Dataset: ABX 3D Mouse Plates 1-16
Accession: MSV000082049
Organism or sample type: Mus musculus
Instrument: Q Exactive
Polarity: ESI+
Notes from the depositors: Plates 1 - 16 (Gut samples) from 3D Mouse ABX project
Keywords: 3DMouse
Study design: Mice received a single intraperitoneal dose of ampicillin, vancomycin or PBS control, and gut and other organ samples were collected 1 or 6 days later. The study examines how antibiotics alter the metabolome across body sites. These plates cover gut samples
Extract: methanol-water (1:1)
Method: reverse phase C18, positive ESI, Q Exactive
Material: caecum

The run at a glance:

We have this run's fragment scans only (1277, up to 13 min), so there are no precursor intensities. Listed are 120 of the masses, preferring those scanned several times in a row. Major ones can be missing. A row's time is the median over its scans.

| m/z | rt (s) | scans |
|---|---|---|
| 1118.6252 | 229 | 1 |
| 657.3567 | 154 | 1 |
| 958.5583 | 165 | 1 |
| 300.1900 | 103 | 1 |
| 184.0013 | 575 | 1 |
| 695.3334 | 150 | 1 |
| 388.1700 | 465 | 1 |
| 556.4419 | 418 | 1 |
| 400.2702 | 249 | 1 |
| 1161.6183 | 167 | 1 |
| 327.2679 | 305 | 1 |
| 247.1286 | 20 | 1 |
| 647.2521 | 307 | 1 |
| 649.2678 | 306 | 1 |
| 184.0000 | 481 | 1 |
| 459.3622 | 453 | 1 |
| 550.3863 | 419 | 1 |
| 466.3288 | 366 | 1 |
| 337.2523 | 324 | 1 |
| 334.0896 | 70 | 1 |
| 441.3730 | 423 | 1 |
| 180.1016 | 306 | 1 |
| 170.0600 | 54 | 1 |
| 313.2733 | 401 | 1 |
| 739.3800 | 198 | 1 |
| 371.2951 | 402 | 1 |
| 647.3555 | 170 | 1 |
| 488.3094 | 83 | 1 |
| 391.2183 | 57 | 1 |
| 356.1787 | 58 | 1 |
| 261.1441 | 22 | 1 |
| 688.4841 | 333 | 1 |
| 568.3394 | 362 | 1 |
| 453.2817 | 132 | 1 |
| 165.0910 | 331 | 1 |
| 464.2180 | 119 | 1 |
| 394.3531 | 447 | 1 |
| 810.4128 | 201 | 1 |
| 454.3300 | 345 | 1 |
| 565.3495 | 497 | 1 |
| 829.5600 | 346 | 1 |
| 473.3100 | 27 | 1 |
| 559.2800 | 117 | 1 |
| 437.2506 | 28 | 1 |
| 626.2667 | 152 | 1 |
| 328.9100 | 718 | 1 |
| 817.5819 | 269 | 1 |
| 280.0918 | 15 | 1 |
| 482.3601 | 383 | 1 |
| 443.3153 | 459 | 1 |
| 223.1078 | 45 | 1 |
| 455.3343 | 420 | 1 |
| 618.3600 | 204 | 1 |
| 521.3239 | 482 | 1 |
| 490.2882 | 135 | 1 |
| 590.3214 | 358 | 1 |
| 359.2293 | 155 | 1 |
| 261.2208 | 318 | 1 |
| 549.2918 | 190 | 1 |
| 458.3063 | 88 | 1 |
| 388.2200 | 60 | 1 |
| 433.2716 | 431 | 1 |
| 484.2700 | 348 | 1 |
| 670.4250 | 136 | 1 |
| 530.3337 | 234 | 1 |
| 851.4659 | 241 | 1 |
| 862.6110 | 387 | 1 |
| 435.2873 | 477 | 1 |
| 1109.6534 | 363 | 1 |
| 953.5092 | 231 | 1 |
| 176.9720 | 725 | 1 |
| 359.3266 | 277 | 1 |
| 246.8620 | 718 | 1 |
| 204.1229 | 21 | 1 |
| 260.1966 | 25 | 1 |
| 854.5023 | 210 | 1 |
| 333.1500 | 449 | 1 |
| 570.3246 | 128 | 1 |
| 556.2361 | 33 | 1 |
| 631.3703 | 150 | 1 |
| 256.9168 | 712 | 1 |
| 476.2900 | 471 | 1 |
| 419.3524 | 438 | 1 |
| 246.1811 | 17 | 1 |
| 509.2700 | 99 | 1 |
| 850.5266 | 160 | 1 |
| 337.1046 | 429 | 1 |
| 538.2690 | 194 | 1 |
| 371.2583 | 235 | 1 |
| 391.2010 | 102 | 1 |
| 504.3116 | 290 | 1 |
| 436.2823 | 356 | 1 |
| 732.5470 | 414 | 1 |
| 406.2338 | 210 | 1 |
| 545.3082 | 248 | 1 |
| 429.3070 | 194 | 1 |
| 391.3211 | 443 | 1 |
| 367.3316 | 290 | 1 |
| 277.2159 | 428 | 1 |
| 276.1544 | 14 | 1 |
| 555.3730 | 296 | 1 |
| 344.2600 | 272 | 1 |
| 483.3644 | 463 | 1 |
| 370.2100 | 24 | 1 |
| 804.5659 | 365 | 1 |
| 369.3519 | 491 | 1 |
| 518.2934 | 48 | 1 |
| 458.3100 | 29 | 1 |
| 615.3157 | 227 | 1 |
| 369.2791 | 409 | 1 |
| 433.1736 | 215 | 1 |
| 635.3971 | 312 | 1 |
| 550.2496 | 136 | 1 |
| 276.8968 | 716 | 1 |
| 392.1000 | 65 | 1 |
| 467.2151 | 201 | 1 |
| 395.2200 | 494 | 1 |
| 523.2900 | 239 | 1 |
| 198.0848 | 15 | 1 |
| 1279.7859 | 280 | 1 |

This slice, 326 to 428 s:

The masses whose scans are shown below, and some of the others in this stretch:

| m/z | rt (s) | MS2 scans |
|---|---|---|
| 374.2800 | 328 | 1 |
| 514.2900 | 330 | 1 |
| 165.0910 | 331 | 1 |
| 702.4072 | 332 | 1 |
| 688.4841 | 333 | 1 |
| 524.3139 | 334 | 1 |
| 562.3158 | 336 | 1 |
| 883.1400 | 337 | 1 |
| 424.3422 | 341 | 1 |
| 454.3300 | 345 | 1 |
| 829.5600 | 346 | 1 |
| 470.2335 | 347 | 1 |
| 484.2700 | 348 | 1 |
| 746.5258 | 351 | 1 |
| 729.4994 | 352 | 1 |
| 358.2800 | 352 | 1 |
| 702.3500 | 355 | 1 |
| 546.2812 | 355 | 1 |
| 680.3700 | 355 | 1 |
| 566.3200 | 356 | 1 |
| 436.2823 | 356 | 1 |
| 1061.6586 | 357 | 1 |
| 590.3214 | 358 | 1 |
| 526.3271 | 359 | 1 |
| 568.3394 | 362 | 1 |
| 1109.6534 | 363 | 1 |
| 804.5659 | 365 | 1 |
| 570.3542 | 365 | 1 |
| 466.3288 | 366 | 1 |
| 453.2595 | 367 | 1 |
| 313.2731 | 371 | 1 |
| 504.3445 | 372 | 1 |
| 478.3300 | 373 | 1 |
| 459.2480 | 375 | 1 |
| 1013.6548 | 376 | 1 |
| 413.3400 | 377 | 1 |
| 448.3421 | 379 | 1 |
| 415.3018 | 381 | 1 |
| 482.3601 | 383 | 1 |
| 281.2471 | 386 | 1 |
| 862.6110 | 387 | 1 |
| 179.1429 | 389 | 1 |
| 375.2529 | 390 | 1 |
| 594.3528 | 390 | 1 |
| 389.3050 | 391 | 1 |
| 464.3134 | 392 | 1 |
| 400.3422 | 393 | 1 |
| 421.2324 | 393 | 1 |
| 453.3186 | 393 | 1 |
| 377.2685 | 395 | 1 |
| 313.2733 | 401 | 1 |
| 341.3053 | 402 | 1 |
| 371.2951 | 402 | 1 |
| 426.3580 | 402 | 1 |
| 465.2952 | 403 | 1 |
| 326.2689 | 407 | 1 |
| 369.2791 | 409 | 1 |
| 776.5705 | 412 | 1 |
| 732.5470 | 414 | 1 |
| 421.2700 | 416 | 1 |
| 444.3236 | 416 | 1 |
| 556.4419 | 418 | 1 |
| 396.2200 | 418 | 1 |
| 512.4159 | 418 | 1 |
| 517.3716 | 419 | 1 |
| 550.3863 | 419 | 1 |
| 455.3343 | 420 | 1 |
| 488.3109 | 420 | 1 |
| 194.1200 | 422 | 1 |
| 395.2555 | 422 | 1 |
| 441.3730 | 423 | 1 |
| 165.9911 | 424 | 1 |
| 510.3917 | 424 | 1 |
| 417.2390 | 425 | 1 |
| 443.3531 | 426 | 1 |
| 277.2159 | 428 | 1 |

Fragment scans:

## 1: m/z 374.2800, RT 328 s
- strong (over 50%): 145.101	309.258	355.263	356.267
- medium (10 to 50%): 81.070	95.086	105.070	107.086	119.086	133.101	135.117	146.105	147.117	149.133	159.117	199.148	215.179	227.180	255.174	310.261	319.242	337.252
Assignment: By mass alone: 159.117 C12H15+, 149.133 C11H17+, 147.117 C11H15+, 145.101 C11H13+, 135.117 C10H15+, 133.101 C10H13+, 119.086 C9H11+, 107.086 C8H11+, 105.070 C8H9+, 95.086 C7H11+, 81.070 C6H9+.

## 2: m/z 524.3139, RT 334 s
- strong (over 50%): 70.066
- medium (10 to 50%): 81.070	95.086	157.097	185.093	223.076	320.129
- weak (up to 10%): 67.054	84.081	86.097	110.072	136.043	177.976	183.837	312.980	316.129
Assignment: C27H46N3O5S+; most likely C27H45N3O5S as [M+H]+. No structure assigned. Estimated probability 0.96.
Peaks:
320.129: C12H22N3O5S+
185.093: C8H13N2O3+
157.097: C7H13N2O2+
136.043: C4H10NO2S+
110.072: C5H8N3+
95.086: C7H11+
84.081: C5H10N+
81.070: C6H9+
70.066: C4H8N+

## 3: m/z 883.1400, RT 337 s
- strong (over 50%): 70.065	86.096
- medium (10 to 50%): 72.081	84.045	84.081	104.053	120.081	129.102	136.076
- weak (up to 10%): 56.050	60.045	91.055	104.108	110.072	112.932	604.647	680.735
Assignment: By mass alone: 136.076 C8H10NO+, 120.081 C8H10N+, 110.072 C5H8N3+, 104.108 C5H14NO+, 91.055 C7H7+, 86.096 C5H12N+, 84.081 C5H10N+, 84.045 C4H6NO+, 72.081 C4H10N+, 70.065 C4H8N+, 60.045 C2H6NO+, 56.050 C3H6N+.

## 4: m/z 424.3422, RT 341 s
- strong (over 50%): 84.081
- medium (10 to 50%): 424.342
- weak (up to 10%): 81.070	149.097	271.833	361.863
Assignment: Tentative composition C25H46NO4+. Estimated probability 0.71.
Peaks:
424.342: C25H46NO4+ precursor
149.097: C10H13O+
84.081: C5H10N+
81.070: C6H9+

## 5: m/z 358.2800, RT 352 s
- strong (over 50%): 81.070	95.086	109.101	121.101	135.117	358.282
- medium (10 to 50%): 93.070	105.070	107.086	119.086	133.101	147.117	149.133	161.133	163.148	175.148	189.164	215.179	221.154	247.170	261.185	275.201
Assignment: By mass alone: 149.133 C11H17+, 147.117 C11H15+, 135.117 C10H15+, 133.101 C10H13+, 121.101 C9H13+, 119.086 C9H11+, 109.101 C8H13+, 107.086 C8H11+, 105.070 C8H9+, 95.086 C7H11+, 93.070 C7H9+, 81.070 C6H9+.

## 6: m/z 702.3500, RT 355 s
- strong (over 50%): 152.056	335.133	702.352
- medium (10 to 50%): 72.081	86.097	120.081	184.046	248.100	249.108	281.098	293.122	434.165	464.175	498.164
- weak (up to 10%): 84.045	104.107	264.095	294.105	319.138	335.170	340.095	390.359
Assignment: C33H53N5NaO8S+; most likely C33H53N5O8S as [M+Na]+. No structure assigned. Estimated probability 0.73.
Peaks:
702.352: C33H53N5NaO8S+ precursor
249.108: C9H17N2O6+
248.100: C10H15N3NaO3+
184.046: C4H10NO7+
152.056: C4H10NO5+
120.081: C8H10N+
104.107: C5H14NO+
86.097: C5H12N+
84.045: C4H6NO+
72.081: C4H10N+

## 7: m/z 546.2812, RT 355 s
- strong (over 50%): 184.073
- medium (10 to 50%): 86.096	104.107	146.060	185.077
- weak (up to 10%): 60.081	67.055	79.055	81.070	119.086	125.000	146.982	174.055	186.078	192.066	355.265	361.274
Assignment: Tentatively the lipid LPS 20:4 (C26H44NO9P, [M+H]+). Estimated probability 0.66.
Peaks:
361.274: C23H37O3+
355.265: C24H35O2+
192.066: C10H10NO3+
184.073: C5H15NO4P+
174.055: C10H8NO2+
146.060: C9H8NO+
125.000: C2H6O4P+
104.107: C5H14NO+
86.096: C5H12N+
79.055: C6H7+
67.055: C5H7+
60.081: C3H10N+

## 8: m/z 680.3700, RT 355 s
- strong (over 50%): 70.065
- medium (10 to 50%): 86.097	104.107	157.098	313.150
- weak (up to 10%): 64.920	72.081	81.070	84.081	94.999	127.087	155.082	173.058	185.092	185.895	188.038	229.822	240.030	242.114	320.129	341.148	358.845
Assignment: Comes out with scan 6, and the two masses fit one molecule, C33H53N5O8S, as [M+Na]+ there and [M+H]+ here. The ion is then C33H54N5O8S+.
Peaks:
313.150: C13H21N4O5+
242.114: C10H16N3O4+
188.038: C7H10NO3S+
185.092: C8H13N2O3+
157.098: C7H13N2O2+
155.082: C7H11N2O2+
127.087: C6H11N2O+
104.107: C5H14NO+
86.097: C5H12N+
81.070: C6H9+
70.065: C4H8N+

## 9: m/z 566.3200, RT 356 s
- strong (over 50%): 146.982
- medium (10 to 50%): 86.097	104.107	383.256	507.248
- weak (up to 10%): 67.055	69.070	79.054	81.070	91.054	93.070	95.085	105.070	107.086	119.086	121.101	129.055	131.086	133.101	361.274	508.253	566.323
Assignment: C28H50NNaO7P+; most likely C28H50NO7P as [M+Na]+. No structure assigned. Estimated probability 0.98. Class: Glycerophospholipids.
Peaks:
566.323: C28H50NNaO7P+ precursor
507.248: C25H41NaO7P+ (C3H9N lost)
361.274: C23H37O3+
146.982: C2H5NaO4P+
133.101: C10H13+
129.055: C6H9O3+
121.101: C9H13+
119.086: C9H11+
107.086: C8H11+
105.070: C8H9+
104.107: C5H14NO+
95.085: C7H11+
93.070: C7H9+
91.054: C7H7+
86.097: C5H12N+
81.070: C6H9+
79.054: C6H7+
67.055: C5H7+

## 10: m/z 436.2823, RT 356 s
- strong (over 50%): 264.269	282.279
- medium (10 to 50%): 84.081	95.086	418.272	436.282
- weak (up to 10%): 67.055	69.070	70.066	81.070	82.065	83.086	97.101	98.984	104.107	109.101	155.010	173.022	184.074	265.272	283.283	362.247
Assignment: Tentatively the lipid LPE O-16:2 (C21H42NO6P, [M+H]+). Estimated probability 0.69.
Peaks:
436.282: C21H43NO6P+ precursor
418.272: C21H41NO5P+ (H2O lost)
282.279: C18H36NO+
264.269: C18H34N+
184.074: C5H15NO4P+
155.010: C3H8O5P+
109.101: C8H13+
98.984: H4O4P+
95.086: C7H11+
84.081: C5H10N+
83.086: C6H11+
81.070: C6H9+
70.066: C4H8N+
69.070: C5H9+
67.055: C5H7+

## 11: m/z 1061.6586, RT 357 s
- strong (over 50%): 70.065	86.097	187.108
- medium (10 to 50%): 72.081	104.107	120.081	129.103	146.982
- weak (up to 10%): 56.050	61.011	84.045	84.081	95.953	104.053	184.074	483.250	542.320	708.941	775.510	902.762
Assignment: Probably LPC 18:2, C26H50NO7P, as [2M+Na]+. This ion alone may not settle the call. Estimated probability 0.78.
Peaks:
187.108: C8H15N2O3+
146.982: C2H5NaO4P+
120.081: C8H10N+
104.107: C5H14NO+
86.097: C5H12N+
84.081: C5H10N+
84.045: C4H6NO+
72.081: C4H10N+
70.065: C4H8N+
56.050: C3H6N+

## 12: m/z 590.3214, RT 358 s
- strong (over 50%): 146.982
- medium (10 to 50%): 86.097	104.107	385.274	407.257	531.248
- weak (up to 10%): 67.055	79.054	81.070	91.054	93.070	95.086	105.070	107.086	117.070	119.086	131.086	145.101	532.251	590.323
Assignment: Tentatively the lipid LPC 22:6 (C30H50NO7P, [M+Na]+). Estimated probability 0.60.
Peaks:
590.323: C30H50NNaO7P+ precursor
531.248: C27H41NaO7P+ (C3H9N lost)
385.274: C25H37O3+
146.982: C2H5NaO4P+
119.086: C9H11+
117.070: C9H9+
107.086: C8H11+
105.070: C8H9+
104.107: C5H14NO+
95.086: C7H11+
93.070: C7H9+
91.054: C7H7+
86.097: C5H12N+
81.070: C6H9+
79.054: C6H7+
67.055: C5H7+

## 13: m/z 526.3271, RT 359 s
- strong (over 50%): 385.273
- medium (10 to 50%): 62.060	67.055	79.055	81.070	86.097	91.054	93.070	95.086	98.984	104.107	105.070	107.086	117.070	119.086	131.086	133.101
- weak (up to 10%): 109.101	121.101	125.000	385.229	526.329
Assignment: Comes out with scan 9, and together they fit one molecule, C28H50NO7P, as [M+Na]+ there and [M+H-H2O]+ here. Without that clue: By mass alone: 133.101 C10H13+, 131.086 C10H11+, 121.101 C9H13+, 119.086 C9H11+, 117.070 C9H9+, 109.101 C8H13+, 107.086 C8H11+, 105.070 C8H9+, 104.107 C5H14NO+, 95.086 C7H11+, 93.070 C7H9+, 91.054 C7H7+, 86.097 C5H12N+, 81.070 C6H9+, 79.055 C6H7+, 67.055 C5H7+, 62.060 C2H8NO+.

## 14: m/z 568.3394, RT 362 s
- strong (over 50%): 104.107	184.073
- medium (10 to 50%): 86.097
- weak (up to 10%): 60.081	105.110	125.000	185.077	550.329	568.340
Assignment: Comes out with scan 12, and together they fit one molecule, C30H50NO7P, as [M+Na]+ there and [M+H]+ here. lysophosphatidylcholine; LPC 22:6; C30H50NO7P; [M+H]+.
Peaks:
568.340: C30H51NO7P+ precursor
184.073: C5H15NO4P+
125.000: C2H6O4P+
104.107: C5H14NO+
86.097: C5H12N+
60.081: C3H10N+

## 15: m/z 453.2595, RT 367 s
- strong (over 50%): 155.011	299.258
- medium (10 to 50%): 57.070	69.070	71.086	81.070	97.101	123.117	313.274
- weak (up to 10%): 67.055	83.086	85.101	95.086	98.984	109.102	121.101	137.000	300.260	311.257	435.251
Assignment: Tentative composition C21H42O8P+. This scan alone may not settle the call. Estimated probability 0.69.
Peaks:
435.251: C21H40O7P+ (H2O lost)
313.274: C19H37O3+
299.258: C18H35O3+
155.011: C3H8O5P+
137.000: C3H6O4P+
123.117: C9H15+
121.101: C9H13+
109.102: C8H13+
98.984: H4O4P+
97.101: C7H13+
95.086: C7H11+
85.101: C6H13+
83.086: C6H11+
81.070: C6H9+
71.086: C5H11+
69.070: C5H9+
67.055: C5H7+
57.070: C4H9+

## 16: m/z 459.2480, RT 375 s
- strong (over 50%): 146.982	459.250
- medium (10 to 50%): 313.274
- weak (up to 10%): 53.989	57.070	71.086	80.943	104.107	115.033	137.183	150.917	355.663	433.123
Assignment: The ion is C21H41NaO7P+. This ion alone may not settle the call. Estimated probability 0.95.
Peaks:
459.250: C21H41NaO7P+ precursor
313.274: C19H37O3+
146.982: C2H5NaO4P+
71.086: C5H11+
57.070: C4H9+

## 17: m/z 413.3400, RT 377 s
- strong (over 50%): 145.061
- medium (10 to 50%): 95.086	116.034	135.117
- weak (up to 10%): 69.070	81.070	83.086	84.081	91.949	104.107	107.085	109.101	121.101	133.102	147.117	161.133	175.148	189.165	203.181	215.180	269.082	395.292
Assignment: By mass alone: 161.133 C12H17+, 145.061 C5H9N2O3+, 135.117 C10H15+, 121.101 C9H13+, 116.034 C4H6NO3+, 107.085 C8H11+, 95.086 C7H11+, 83.086 C6H11+, 81.070 C6H9+.

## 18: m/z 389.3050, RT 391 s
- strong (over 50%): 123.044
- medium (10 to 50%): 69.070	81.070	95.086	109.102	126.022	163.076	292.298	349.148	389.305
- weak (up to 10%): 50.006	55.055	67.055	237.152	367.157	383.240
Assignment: The ion is C25H41O3+. Estimated probability 0.98.
Peaks:
389.305: C25H41O3+ precursor
163.076: C10H11O2+
123.044: C7H7O2+
109.102: C8H13+
95.086: C7H11+
81.070: C6H9+
69.070: C5H9+
67.055: C5H7+
55.055: C4H7+
Ranked candidates for C25H40O3 [M+H]+:
1-(3,5-dihydroxyphenyl)nonadec-10-en-2-one, CCCCCCCCC=CCCCCCCCC(=O)Cc1cc(O)cc(O)c1, p=13%
something else, p=87%

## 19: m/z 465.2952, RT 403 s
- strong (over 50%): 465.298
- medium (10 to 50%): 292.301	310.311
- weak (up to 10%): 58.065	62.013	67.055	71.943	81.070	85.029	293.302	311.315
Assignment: Formula candidates: C25H41N2O6+ 0.53. If C25H41N2O6+: fragments: 292.301 C20H38N+, 85.029 C4H5O2+, 81.070 C6H9+, 67.055 C5H7+, 58.065 C3H8N+.

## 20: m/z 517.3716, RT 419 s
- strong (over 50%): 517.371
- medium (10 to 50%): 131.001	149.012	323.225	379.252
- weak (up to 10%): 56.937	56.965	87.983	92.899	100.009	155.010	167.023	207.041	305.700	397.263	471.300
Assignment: The ion is C26H54NaO8+. This ion alone may not settle the call.

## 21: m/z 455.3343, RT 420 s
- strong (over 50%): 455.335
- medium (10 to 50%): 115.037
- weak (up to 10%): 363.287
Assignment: C24H48NaO6+; most likely C24H48O6 as [M+Na]+. No structure assigned. Estimated probability 1.00.
Peaks:
455.335: C24H48NaO6+ precursor
363.287: C21H40NaO3+ (C3H8O3 lost)
115.037: C3H8NaO3+

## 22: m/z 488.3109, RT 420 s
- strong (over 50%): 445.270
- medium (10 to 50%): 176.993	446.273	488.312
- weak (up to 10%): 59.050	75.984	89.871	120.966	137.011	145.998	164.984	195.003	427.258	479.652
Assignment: Probably LPE O-18:1, C23H48NO6P, as [M+Na]+. Estimated probability 0.72.
Peaks:
488.312: C23H48NNaO6P+ precursor
445.270: C21H43NaO6P+ (C2H5N lost)
427.258: C21H41NaO5P+ (C2H7NO lost)
195.003: C3H9NaO6P+
176.993: C3H7NaO5P+
145.998: C2H6NNaO3P+

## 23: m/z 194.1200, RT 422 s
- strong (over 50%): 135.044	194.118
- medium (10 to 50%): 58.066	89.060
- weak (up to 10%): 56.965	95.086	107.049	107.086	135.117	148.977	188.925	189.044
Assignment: C11H16NO2+; most likely C11H15NO2 as [M+H]+. No structure assigned. Estimated probability 0.88.
Peaks:
194.118: C11H16NO2+ precursor
135.044: C8H7O2+ (C3H9N lost)
107.049: C7H7O+ (C4H9NO lost)
58.066: C3H8N+
Ranked candidates for C11H15NO2 [M+H]+:
Butyl 4-aminobenzoate, CCCCOC(=O)c1ccc(N)cc1, p=29%
pentyl pyridine-4-carboxylate, CCCCCOC(=O)c1ccncc1, p=7%
something else, p=64%

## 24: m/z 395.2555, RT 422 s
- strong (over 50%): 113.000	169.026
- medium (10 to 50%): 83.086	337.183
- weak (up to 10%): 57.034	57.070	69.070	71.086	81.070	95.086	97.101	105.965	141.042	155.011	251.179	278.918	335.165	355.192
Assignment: Tentatively the lipid LPA O-16:1 (C19H39O6P, [M+H]+). This scan alone may not settle the call. Estimated probability 0.52.
Peaks:
169.026: C4H10O5P+
155.011: C3H8O5P+
113.000: CH6O4P+
97.101: C7H13+
95.086: C7H11+
83.086: C6H11+
81.070: C6H9+
71.086: C5H11+
69.070: C5H9+
57.070: C4H9+
57.034: C3H5O+

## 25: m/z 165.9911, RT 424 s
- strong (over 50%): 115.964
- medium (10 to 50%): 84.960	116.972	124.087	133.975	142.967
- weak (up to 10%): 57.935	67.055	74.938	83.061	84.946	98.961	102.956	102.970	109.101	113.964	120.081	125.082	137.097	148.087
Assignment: Likely inorganic or metal-containing ion. Estimated probability 0.80.

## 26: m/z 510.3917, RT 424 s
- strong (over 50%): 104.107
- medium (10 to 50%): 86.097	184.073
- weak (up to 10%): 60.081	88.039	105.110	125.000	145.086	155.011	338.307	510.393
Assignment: C26H57NO6P+; most likely C26H56NO6P as [M+H]+. No structure assigned. Estimated probability 0.89.
Peaks:
510.393: C26H57NO6P+ precursor
184.073: C5H15NO4P+
155.011: C3H8O5P+
145.086: C7H13O3+
125.000: C2H6O4P+
104.107: C5H14NO+
86.097: C5H12N+
60.081: C3H10N+

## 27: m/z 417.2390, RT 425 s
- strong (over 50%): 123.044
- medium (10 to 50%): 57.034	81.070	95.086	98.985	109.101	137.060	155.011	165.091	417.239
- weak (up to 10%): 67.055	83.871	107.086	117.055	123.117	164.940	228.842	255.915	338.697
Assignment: Appears at about the same time as scan 24, and the two masses fit one molecule, C19H39O6P, as [M+H]+ there and [M+Na]+ here. From this scan alone: Formula candidates: C21H38O6P+ 0.25. By mass alone: 123.117 C9H15+, 123.044 C7H7O2+, 117.055 C5H9O3+, 109.101 C8H13+, 107.086 C8H11+, 95.086 C7H11+, 81.070 C6H9+, 67.055 C5H7+, 57.034 C3H5O+.

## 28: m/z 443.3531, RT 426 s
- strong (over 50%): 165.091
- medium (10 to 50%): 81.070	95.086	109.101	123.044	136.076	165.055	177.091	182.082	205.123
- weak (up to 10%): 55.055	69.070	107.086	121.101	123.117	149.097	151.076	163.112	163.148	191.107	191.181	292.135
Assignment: Tentative composition C29H47O3+. Estimated probability 0.59.
Peaks:
205.123: C13H17O2+
177.091: C11H13O2+
165.091: C10H13O2+
165.055: C9H9O3+
163.112: C11H15O+
149.097: C10H13O+
123.117: C9H15+
123.044: C7H7O2+
121.101: C9H13+
109.101: C8H13+
95.086: C7H11+
81.070: C6H9+
69.070: C5H9+
Ranked candidates for C29H46O3 [M+H]+:
CC(C)=CCCC(C)=CCCC(C)=CCCC(C)(O)CCc1c(C)c(C)c(O)c(O)c1C, p=11%
CC(C)=CCCC(C)=CCCC(C)=CCCC(C)(O)CCc1c(C)c(O)c(C)c(C)c1O, p=10%
CC(C)=CCCC(C)=CCCC(C)=CCCC(C)(O)CCc1c(C)c(C)c(C)c(O)c1O, p=10%
CCC(C)=CCCC(C)=CCCC(C)=CCC(C)(O)CCc1c(C)c(O)c(C)c(C)c1O, p=4%
something else, p=65%

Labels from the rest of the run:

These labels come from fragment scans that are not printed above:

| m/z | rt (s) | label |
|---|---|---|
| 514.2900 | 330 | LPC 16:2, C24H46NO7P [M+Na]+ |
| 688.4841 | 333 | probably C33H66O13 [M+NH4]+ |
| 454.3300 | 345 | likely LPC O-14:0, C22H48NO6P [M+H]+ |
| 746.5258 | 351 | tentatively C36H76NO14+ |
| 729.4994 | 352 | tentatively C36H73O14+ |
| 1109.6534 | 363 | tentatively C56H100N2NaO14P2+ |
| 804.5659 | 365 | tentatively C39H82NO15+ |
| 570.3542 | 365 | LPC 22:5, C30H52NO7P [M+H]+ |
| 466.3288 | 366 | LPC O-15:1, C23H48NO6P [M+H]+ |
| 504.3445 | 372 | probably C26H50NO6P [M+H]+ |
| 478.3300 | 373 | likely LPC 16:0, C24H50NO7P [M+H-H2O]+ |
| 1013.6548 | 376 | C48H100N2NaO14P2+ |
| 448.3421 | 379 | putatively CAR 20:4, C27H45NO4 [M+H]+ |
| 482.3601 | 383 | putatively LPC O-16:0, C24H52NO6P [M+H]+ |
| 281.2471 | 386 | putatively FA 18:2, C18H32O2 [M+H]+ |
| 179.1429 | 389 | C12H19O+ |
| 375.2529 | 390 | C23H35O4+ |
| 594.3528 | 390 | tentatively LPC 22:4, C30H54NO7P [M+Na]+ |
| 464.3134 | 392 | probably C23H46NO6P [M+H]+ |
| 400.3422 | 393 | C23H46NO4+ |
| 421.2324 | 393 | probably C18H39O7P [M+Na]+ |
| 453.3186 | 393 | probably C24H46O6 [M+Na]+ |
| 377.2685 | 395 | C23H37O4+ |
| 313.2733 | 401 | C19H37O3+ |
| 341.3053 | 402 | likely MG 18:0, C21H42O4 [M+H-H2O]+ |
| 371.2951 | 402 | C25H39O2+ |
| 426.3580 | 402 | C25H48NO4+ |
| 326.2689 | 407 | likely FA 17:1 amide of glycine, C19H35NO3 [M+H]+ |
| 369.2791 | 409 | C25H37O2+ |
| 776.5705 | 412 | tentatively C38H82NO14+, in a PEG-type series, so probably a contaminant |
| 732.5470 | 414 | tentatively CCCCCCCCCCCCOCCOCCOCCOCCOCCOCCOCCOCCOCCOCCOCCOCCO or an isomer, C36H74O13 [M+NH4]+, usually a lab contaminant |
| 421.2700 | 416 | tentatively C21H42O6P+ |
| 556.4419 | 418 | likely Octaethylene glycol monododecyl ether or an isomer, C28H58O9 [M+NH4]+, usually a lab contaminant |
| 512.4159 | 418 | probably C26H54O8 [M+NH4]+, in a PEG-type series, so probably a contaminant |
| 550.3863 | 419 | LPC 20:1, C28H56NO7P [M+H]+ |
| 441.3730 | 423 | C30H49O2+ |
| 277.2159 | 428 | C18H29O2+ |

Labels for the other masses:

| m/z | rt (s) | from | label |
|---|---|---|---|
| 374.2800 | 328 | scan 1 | unknown |
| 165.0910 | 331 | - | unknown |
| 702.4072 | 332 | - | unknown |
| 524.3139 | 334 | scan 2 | probably C27H45N3O5S [M+H]+ |
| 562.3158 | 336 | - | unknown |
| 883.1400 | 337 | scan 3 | unknown |
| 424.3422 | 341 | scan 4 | tentatively C25H46NO4+ |
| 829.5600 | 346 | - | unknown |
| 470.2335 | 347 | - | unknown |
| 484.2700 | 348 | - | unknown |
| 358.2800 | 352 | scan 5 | unknown |
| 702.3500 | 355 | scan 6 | probably C33H53N5O8S [M+Na]+ |
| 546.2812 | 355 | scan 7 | tentatively LPS 20:4, C26H44NO9P [M+H]+ |
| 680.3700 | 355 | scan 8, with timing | probably [M+H]+ of the molecule that gives 702.3500 (C33H53N5O8S) |
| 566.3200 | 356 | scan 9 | probably C28H50NO7P [M+Na]+ |
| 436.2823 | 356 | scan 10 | tentatively LPE O-16:2, C21H42NO6P [M+H]+ |
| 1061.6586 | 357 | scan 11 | likely LPC 18:2, C26H50NO7P [2M+Na]+ |
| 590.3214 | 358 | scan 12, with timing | probably [M+Na]+ of the molecule that gives 568.3394 (LPC 22:6) |
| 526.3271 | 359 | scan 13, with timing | probably [M+H-H2O]+ of the molecule that gives 566.3200 (C28H50NO7P) |
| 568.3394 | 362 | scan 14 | LPC 22:6, C30H50NO7P [M+H]+ |
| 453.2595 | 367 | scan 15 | tentatively C21H42O8P+ |
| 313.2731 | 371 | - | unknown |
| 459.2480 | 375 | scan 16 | probably C21H41NaO7P+ |
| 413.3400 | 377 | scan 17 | unknown |
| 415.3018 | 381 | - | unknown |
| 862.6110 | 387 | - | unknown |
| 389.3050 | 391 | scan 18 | C25H41O3+ |
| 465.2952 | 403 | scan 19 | unknown |
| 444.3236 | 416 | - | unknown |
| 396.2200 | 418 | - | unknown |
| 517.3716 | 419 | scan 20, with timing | probably [M+Na]+ of the molecule that gives 512.4159 (C26H54O8), in a PEG-type series, so probably a contaminant |
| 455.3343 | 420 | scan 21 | probably C24H48O6 [M+Na]+ |
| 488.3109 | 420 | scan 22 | likely LPE O-18:1, C23H48NO6P [M+Na]+ |
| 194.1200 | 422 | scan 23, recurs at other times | probably C11H15NO2 [M+H]+ (perhaps background, or a peak's tail) |
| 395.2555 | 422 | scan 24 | tentatively LPA O-16:1, C19H39O6P [M+H]+ |
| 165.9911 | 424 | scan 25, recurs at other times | probably an inorganic or metal-containing ion (perhaps background, or a peak's tail) |
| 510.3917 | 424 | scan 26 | probably C26H56NO6P [M+H]+ |
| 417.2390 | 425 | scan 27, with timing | probably [M+Na]+ of the molecule that gives 395.2555 (tentatively LPA O-16:1) |
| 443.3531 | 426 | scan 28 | tentatively C29H47O3+ |

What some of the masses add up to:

- At 355 s, 2 masses probably come from one molecule, C33H53N5O8S: 702.3500 [M+Na]+ and 680.3700 [M+H]+.
- At 356 s, 2 masses probably come from one molecule, C28H50NO7P: 566.3200 [M+Na]+ and 526.3271 [M+H-H2O]+.
- At 362 s, 2 masses probably come from one molecule, LPC 22:6 (C30H50NO7P): 568.3394 [M+H]+ and 590.3214 [M+Na]+.
- At 418 s, 2 masses probably come from one molecule, C26H54O8, in a PEG-type series, so probably a contaminant: 512.4159 [M+NH4]+ and 517.3716 [M+Na]+.
- At 422 s, 2 masses probably come from one molecule, tentatively LPA O-16:1 (C19H39O6P): 395.2555 [M+H]+ and 417.2390 [M+Na]+.